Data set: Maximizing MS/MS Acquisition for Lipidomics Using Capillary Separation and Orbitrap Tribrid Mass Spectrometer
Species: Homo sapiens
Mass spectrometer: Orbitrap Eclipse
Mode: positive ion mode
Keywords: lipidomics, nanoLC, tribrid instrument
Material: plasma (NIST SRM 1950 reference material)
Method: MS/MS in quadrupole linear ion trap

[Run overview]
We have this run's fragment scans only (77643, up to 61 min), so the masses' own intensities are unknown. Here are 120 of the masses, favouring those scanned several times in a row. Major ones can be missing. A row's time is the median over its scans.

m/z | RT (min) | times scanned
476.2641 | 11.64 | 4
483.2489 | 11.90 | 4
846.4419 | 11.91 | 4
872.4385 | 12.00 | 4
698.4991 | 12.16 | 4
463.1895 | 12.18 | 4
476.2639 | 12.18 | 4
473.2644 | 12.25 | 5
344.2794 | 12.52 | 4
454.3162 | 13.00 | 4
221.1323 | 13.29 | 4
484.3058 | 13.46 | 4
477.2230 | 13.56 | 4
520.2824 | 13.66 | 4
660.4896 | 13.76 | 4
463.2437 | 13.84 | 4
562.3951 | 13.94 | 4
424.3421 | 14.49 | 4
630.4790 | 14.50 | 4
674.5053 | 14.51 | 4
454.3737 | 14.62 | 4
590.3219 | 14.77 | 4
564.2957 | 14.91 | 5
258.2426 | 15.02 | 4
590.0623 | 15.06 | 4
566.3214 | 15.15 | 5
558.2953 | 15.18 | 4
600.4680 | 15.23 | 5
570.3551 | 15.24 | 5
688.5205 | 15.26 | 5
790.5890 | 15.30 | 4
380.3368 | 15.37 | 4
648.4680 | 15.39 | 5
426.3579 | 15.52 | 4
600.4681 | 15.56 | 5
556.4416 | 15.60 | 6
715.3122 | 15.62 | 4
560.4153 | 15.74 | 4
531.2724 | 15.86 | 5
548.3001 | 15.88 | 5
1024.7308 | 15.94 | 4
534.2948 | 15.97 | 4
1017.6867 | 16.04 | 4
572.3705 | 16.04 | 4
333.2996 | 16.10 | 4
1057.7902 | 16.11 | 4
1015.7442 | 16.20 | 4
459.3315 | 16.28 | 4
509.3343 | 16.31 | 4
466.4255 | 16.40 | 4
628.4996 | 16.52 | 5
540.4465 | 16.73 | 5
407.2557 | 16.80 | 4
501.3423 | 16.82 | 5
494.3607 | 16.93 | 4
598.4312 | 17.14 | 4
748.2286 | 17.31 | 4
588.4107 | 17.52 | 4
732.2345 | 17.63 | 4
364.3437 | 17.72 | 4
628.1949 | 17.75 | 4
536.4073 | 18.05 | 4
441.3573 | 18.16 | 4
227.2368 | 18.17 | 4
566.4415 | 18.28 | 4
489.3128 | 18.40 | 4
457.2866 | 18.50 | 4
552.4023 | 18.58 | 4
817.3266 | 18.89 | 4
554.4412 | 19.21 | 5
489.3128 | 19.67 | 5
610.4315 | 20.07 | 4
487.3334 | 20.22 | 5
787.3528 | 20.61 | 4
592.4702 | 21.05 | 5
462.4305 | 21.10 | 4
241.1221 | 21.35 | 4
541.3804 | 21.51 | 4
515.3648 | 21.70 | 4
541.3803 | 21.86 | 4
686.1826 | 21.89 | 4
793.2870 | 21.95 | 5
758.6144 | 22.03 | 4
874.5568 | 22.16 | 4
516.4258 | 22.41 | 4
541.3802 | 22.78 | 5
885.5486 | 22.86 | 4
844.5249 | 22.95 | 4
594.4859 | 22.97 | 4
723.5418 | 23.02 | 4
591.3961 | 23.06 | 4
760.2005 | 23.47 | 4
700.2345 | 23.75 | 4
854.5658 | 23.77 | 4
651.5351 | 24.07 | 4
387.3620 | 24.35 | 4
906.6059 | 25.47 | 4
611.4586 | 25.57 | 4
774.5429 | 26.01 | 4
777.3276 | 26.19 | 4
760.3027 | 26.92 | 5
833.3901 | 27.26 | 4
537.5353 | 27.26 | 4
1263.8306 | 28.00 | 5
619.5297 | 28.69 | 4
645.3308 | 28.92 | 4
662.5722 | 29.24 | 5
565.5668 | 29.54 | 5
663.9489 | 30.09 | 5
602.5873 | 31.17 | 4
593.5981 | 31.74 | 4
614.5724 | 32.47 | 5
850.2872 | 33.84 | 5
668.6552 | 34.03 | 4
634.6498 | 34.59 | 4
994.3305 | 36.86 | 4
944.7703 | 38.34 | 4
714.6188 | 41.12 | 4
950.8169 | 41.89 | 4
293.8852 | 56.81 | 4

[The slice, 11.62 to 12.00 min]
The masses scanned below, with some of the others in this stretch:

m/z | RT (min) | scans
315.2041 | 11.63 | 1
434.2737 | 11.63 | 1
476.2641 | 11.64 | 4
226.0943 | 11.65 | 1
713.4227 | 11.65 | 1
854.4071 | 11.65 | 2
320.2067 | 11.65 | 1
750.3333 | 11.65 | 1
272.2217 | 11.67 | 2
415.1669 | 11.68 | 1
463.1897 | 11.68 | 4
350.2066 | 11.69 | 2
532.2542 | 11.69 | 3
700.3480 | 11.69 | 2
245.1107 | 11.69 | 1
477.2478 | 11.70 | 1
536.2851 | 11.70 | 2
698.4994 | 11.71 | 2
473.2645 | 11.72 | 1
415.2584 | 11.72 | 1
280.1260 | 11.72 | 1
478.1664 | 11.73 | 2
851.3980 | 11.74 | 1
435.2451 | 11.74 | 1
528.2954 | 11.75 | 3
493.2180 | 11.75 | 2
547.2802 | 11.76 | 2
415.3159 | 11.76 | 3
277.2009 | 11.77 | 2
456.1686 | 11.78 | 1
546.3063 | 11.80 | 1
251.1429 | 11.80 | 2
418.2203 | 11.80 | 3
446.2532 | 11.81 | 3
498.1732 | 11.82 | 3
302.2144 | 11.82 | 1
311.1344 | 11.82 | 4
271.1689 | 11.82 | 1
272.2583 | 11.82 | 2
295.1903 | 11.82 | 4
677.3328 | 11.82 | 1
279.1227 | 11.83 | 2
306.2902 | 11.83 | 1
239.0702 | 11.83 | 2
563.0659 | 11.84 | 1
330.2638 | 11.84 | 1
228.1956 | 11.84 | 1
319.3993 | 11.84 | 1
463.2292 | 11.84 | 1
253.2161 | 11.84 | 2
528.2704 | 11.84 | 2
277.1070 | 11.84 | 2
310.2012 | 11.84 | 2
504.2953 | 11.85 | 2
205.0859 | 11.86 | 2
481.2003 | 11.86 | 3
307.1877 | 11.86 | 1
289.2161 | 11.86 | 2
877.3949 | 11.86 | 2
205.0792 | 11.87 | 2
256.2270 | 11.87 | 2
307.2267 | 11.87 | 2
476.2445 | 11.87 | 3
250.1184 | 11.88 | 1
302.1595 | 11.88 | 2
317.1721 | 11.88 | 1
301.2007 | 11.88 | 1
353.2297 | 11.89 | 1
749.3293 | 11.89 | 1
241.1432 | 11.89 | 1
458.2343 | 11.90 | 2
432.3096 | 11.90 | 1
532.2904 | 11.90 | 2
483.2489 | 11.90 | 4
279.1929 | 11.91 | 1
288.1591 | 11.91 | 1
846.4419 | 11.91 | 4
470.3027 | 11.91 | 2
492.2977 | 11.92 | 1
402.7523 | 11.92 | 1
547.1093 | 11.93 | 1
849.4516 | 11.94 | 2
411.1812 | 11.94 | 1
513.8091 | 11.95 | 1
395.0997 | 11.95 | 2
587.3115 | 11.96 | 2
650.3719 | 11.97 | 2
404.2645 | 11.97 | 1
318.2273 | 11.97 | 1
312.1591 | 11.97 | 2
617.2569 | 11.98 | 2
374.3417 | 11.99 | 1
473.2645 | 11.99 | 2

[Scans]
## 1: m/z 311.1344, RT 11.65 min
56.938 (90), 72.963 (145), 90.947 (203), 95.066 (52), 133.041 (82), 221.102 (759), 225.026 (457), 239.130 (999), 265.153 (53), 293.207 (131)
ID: Likely siloxane background ion. This scan alone may not settle the call. (p = 0.93)

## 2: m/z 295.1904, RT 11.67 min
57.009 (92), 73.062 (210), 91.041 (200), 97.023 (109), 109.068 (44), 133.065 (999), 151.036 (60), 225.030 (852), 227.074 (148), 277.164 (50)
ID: Tentative composition C17H27O4+. Much of the strong signal is not assigned to this ion.

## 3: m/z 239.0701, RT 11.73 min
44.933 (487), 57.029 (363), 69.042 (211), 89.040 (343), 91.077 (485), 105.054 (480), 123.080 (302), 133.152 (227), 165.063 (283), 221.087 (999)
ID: Unknown.

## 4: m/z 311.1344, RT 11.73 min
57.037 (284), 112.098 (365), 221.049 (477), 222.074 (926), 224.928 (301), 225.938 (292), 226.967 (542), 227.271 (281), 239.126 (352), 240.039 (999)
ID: Likely siloxane background ion. This scan alone may not settle the call. (p = 0.93)

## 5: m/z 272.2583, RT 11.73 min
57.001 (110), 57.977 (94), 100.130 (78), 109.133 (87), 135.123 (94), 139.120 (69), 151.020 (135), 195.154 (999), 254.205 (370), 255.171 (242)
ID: Tentative composition C16H34NO2+. Much of the strong signal is not assigned to this ion.

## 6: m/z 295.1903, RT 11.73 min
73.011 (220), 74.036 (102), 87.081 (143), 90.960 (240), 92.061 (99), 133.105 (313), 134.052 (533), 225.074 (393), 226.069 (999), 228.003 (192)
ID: Tentative composition C17H27O4+. This scan alone may not settle the call. Much of the strong signal is not assigned to this ion.

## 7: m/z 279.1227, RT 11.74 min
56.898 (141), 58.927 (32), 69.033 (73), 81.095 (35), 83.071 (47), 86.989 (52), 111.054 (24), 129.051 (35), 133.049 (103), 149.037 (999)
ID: The ion is C15H19O5+. This scan alone may not settle the call. Much of the strong signal is not assigned to this ion.

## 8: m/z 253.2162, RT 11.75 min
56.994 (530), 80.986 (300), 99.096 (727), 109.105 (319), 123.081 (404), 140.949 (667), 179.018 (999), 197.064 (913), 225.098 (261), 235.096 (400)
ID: Unassigned.

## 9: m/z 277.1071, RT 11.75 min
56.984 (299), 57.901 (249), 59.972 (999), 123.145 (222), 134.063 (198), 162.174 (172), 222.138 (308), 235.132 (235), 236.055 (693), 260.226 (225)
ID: Tentative composition C15H17O5+. Much of the strong signal is not assigned to this ion.

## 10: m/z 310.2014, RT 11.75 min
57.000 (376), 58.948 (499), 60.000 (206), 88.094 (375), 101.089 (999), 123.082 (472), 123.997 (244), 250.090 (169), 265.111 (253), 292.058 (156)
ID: Tentative composition C17H28NO4+. Much of the strong signal is not assigned to this ion.

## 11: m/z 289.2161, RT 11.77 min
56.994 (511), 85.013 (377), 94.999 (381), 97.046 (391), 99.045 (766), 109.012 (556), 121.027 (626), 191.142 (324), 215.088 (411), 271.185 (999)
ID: Tentative composition C19H29O2+.

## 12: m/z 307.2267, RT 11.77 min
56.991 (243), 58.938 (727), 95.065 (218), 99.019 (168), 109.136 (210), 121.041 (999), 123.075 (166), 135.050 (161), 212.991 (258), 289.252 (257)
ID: Unassigned.

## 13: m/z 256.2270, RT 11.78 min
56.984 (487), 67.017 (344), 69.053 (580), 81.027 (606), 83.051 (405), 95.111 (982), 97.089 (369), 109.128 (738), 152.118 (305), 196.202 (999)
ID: Tentative composition C15H30NO2+. Much of the strong signal is not assigned to this ion.

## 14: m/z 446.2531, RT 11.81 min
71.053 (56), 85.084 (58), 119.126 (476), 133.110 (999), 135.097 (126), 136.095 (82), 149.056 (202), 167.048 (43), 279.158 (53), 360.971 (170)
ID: The ion is C25H36NO6+. This scan alone may not settle the call. (p = 0.92).
Peak formulas, by exact mass:
- 167.048 C12H7O+
- 279.158 C16H23O4+

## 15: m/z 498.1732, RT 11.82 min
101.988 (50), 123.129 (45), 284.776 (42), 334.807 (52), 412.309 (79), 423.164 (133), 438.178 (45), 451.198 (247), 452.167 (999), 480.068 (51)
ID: Losses from the precursor: CH2O2 to 452.167.

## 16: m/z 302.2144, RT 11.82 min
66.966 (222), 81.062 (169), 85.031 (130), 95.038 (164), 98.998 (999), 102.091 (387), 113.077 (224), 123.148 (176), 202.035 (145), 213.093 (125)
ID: Not annotated.

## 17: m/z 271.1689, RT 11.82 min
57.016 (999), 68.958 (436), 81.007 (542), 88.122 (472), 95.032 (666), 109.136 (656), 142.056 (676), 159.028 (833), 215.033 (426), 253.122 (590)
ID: No confident match or formula.

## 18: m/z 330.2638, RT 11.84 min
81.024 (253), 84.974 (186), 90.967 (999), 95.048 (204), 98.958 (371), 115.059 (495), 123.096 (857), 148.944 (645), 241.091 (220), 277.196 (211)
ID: Tentative composition C18H36NO4+. Much of the strong signal is not assigned to this ion.

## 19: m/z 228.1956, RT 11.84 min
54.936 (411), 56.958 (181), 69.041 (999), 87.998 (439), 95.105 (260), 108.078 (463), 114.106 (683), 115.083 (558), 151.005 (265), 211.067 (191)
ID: Tentative composition C13H26NO2+. Much of the strong signal is not assigned to this ion.

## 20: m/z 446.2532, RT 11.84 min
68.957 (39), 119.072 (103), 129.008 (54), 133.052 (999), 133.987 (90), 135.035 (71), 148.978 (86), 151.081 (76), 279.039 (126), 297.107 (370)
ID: The ion is C25H36NO6+. This scan alone may not settle the call. (p = 0.94)

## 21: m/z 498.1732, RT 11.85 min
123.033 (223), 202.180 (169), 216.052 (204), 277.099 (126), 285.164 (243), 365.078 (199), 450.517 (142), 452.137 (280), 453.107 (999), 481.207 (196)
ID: Tentative composition C24H29NNaO9+.

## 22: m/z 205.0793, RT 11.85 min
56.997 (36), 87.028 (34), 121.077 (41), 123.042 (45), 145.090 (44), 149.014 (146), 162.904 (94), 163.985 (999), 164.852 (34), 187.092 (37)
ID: Tentative composition C11H13N2S+. This scan alone may not settle the call. Much of the strong signal is not assigned to this ion.

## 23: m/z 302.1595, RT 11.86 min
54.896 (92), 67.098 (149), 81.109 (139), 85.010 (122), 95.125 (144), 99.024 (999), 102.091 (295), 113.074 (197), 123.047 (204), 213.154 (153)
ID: The ion is C14H24NO6+. This scan alone may not settle the call.

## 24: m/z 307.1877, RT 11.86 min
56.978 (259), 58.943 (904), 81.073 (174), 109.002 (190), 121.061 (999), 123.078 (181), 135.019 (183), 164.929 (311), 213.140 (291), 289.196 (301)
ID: Tentative composition C16H28NaO4+. This spectrum alone may not be enough to confirm it.

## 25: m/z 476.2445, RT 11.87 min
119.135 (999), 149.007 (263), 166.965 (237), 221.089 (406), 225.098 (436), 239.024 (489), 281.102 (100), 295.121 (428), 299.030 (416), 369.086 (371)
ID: Likely siloxane background ion. This scan alone may not settle the call. (p = 0.93)

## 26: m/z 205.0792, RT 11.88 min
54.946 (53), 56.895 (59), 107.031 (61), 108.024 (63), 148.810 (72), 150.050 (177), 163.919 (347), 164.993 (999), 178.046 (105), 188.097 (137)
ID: Tentative composition C11H13N2S+. This scan alone may not settle the call. Much of the strong signal is not assigned to this ion.

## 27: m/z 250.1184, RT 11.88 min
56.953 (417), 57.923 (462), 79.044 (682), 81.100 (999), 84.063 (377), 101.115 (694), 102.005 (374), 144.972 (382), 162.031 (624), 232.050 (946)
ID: No confident match or formula.

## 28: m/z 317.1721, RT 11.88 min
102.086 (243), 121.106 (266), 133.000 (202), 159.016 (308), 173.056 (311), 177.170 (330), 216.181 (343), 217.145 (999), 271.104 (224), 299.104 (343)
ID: No annotation.

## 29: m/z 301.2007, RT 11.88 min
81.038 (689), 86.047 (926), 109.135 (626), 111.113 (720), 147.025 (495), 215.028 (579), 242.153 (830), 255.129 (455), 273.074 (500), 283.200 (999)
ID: No confident match or formula.

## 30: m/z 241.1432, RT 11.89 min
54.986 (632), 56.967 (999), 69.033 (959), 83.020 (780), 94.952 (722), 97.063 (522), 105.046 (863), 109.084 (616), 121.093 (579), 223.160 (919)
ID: Unknown.

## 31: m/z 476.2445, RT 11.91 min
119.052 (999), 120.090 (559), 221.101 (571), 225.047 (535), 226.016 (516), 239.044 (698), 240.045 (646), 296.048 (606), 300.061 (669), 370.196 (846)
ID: Likely siloxane background ion. This scan alone may not settle the call. (p = 0.93)

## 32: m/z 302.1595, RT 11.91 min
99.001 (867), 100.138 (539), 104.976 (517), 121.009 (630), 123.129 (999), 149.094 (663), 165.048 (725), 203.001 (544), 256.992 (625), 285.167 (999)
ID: The ion is C14H24NO6+. This scan alone may not settle the call. Much of the strong signal is not assigned to this ion.

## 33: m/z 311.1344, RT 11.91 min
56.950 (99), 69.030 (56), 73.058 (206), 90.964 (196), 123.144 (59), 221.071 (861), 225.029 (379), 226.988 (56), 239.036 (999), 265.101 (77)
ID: Likely siloxane background ion. This scan alone may not settle the call. (p = 0.93)

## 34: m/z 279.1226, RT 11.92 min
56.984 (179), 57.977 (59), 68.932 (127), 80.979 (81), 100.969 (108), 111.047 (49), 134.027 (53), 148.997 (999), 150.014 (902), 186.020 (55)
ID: The ion is C15H19O5+. This scan alone may not settle the call. Much of the strong signal is not assigned to this ion.

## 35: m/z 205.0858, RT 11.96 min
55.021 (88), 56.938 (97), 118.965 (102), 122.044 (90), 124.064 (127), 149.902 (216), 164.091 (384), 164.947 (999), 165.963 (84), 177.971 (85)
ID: Tentative composition C12H13O3+. Much of the strong signal is not assigned to this ion.

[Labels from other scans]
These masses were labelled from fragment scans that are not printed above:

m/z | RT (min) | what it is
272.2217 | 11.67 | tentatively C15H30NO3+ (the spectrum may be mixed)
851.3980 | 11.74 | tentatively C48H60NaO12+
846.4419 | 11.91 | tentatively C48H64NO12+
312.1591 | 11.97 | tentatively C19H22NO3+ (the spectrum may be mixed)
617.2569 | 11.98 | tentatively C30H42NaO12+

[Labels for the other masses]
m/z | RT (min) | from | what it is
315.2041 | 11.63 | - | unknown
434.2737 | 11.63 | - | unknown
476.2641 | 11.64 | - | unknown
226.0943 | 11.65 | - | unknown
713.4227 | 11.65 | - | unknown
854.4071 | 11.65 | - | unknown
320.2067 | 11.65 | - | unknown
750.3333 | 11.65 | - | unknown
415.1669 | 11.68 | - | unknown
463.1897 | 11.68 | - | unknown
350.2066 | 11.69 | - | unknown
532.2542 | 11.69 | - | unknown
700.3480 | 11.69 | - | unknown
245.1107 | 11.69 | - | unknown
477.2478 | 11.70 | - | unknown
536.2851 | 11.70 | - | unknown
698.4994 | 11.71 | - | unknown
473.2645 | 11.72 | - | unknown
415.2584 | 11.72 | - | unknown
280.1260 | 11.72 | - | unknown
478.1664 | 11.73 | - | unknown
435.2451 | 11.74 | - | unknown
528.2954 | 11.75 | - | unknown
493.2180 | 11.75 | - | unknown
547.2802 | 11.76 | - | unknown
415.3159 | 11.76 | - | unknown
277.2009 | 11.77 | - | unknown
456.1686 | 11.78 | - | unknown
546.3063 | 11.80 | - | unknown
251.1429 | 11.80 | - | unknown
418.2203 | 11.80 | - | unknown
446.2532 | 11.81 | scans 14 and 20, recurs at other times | probably C25H36NO6+ (perhaps background, or a peak's tail)
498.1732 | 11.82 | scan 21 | tentatively C24H29NNaO9+
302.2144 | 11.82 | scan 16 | unknown
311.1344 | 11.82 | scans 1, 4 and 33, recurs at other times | probably a siloxane background ion (perhaps background, or a peak's tail)
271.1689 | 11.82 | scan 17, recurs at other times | unknown (perhaps background, or a peak's tail)
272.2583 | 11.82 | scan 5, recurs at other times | tentatively C16H34NO2+ (the spectrum may be mixed) (perhaps background, or a peak's tail)
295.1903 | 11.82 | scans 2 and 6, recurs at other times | tentatively C17H27O4+ (the spectrum may be mixed) (perhaps background, or a peak's tail)
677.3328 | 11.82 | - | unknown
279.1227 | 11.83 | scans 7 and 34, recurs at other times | probably C15H19O5+ (the spectrum may be mixed) (perhaps background, or a peak's tail)
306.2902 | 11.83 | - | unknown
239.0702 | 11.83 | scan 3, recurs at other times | unknown (perhaps background, or a peak's tail)
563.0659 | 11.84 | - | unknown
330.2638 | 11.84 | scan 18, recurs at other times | tentatively C18H36NO4+ (the spectrum may be mixed) (perhaps background, or a peak's tail)
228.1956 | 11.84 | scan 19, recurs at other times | tentatively C13H26NO2+ (the spectrum may be mixed) (perhaps background, or a peak's tail)
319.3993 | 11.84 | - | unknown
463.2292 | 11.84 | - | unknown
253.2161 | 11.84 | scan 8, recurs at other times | unknown (perhaps background, or a peak's tail)
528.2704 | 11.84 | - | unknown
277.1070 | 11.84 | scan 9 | tentatively C15H17O5+ (the spectrum may be mixed)
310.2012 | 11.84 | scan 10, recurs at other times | tentatively C17H28NO4+ (the spectrum may be mixed) (perhaps background, or a peak's tail)
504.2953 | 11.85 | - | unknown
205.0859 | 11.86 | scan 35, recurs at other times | tentatively C12H13O3+ (the spectrum may be mixed) (perhaps background, or a peak's tail)
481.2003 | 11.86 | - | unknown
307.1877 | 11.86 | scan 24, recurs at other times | tentatively C16H28NaO4+ (perhaps background, or a peak's tail)
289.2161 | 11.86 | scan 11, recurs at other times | tentatively C19H29O2+ (perhaps background, or a peak's tail)
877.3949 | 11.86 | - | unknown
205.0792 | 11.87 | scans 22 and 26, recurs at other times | tentatively C11H13N2S+ (the spectrum may be mixed) (perhaps background, or a peak's tail)
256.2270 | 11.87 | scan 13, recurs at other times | tentatively C15H30NO2+ (the spectrum may be mixed) (perhaps background, or a peak's tail)
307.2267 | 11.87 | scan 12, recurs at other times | unknown (perhaps background, or a peak's tail)
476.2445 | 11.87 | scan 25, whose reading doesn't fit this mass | unknown
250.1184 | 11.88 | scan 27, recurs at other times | unknown (perhaps background, or a peak's tail)
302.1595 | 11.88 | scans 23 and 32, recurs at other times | probably C14H24NO6+ (perhaps background, or a peak's tail)
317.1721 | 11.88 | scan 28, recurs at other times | unknown (perhaps background, or a peak's tail)
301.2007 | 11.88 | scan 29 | unknown
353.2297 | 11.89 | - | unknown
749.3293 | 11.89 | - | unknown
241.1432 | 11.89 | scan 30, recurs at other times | unknown (perhaps background, or a peak's tail)
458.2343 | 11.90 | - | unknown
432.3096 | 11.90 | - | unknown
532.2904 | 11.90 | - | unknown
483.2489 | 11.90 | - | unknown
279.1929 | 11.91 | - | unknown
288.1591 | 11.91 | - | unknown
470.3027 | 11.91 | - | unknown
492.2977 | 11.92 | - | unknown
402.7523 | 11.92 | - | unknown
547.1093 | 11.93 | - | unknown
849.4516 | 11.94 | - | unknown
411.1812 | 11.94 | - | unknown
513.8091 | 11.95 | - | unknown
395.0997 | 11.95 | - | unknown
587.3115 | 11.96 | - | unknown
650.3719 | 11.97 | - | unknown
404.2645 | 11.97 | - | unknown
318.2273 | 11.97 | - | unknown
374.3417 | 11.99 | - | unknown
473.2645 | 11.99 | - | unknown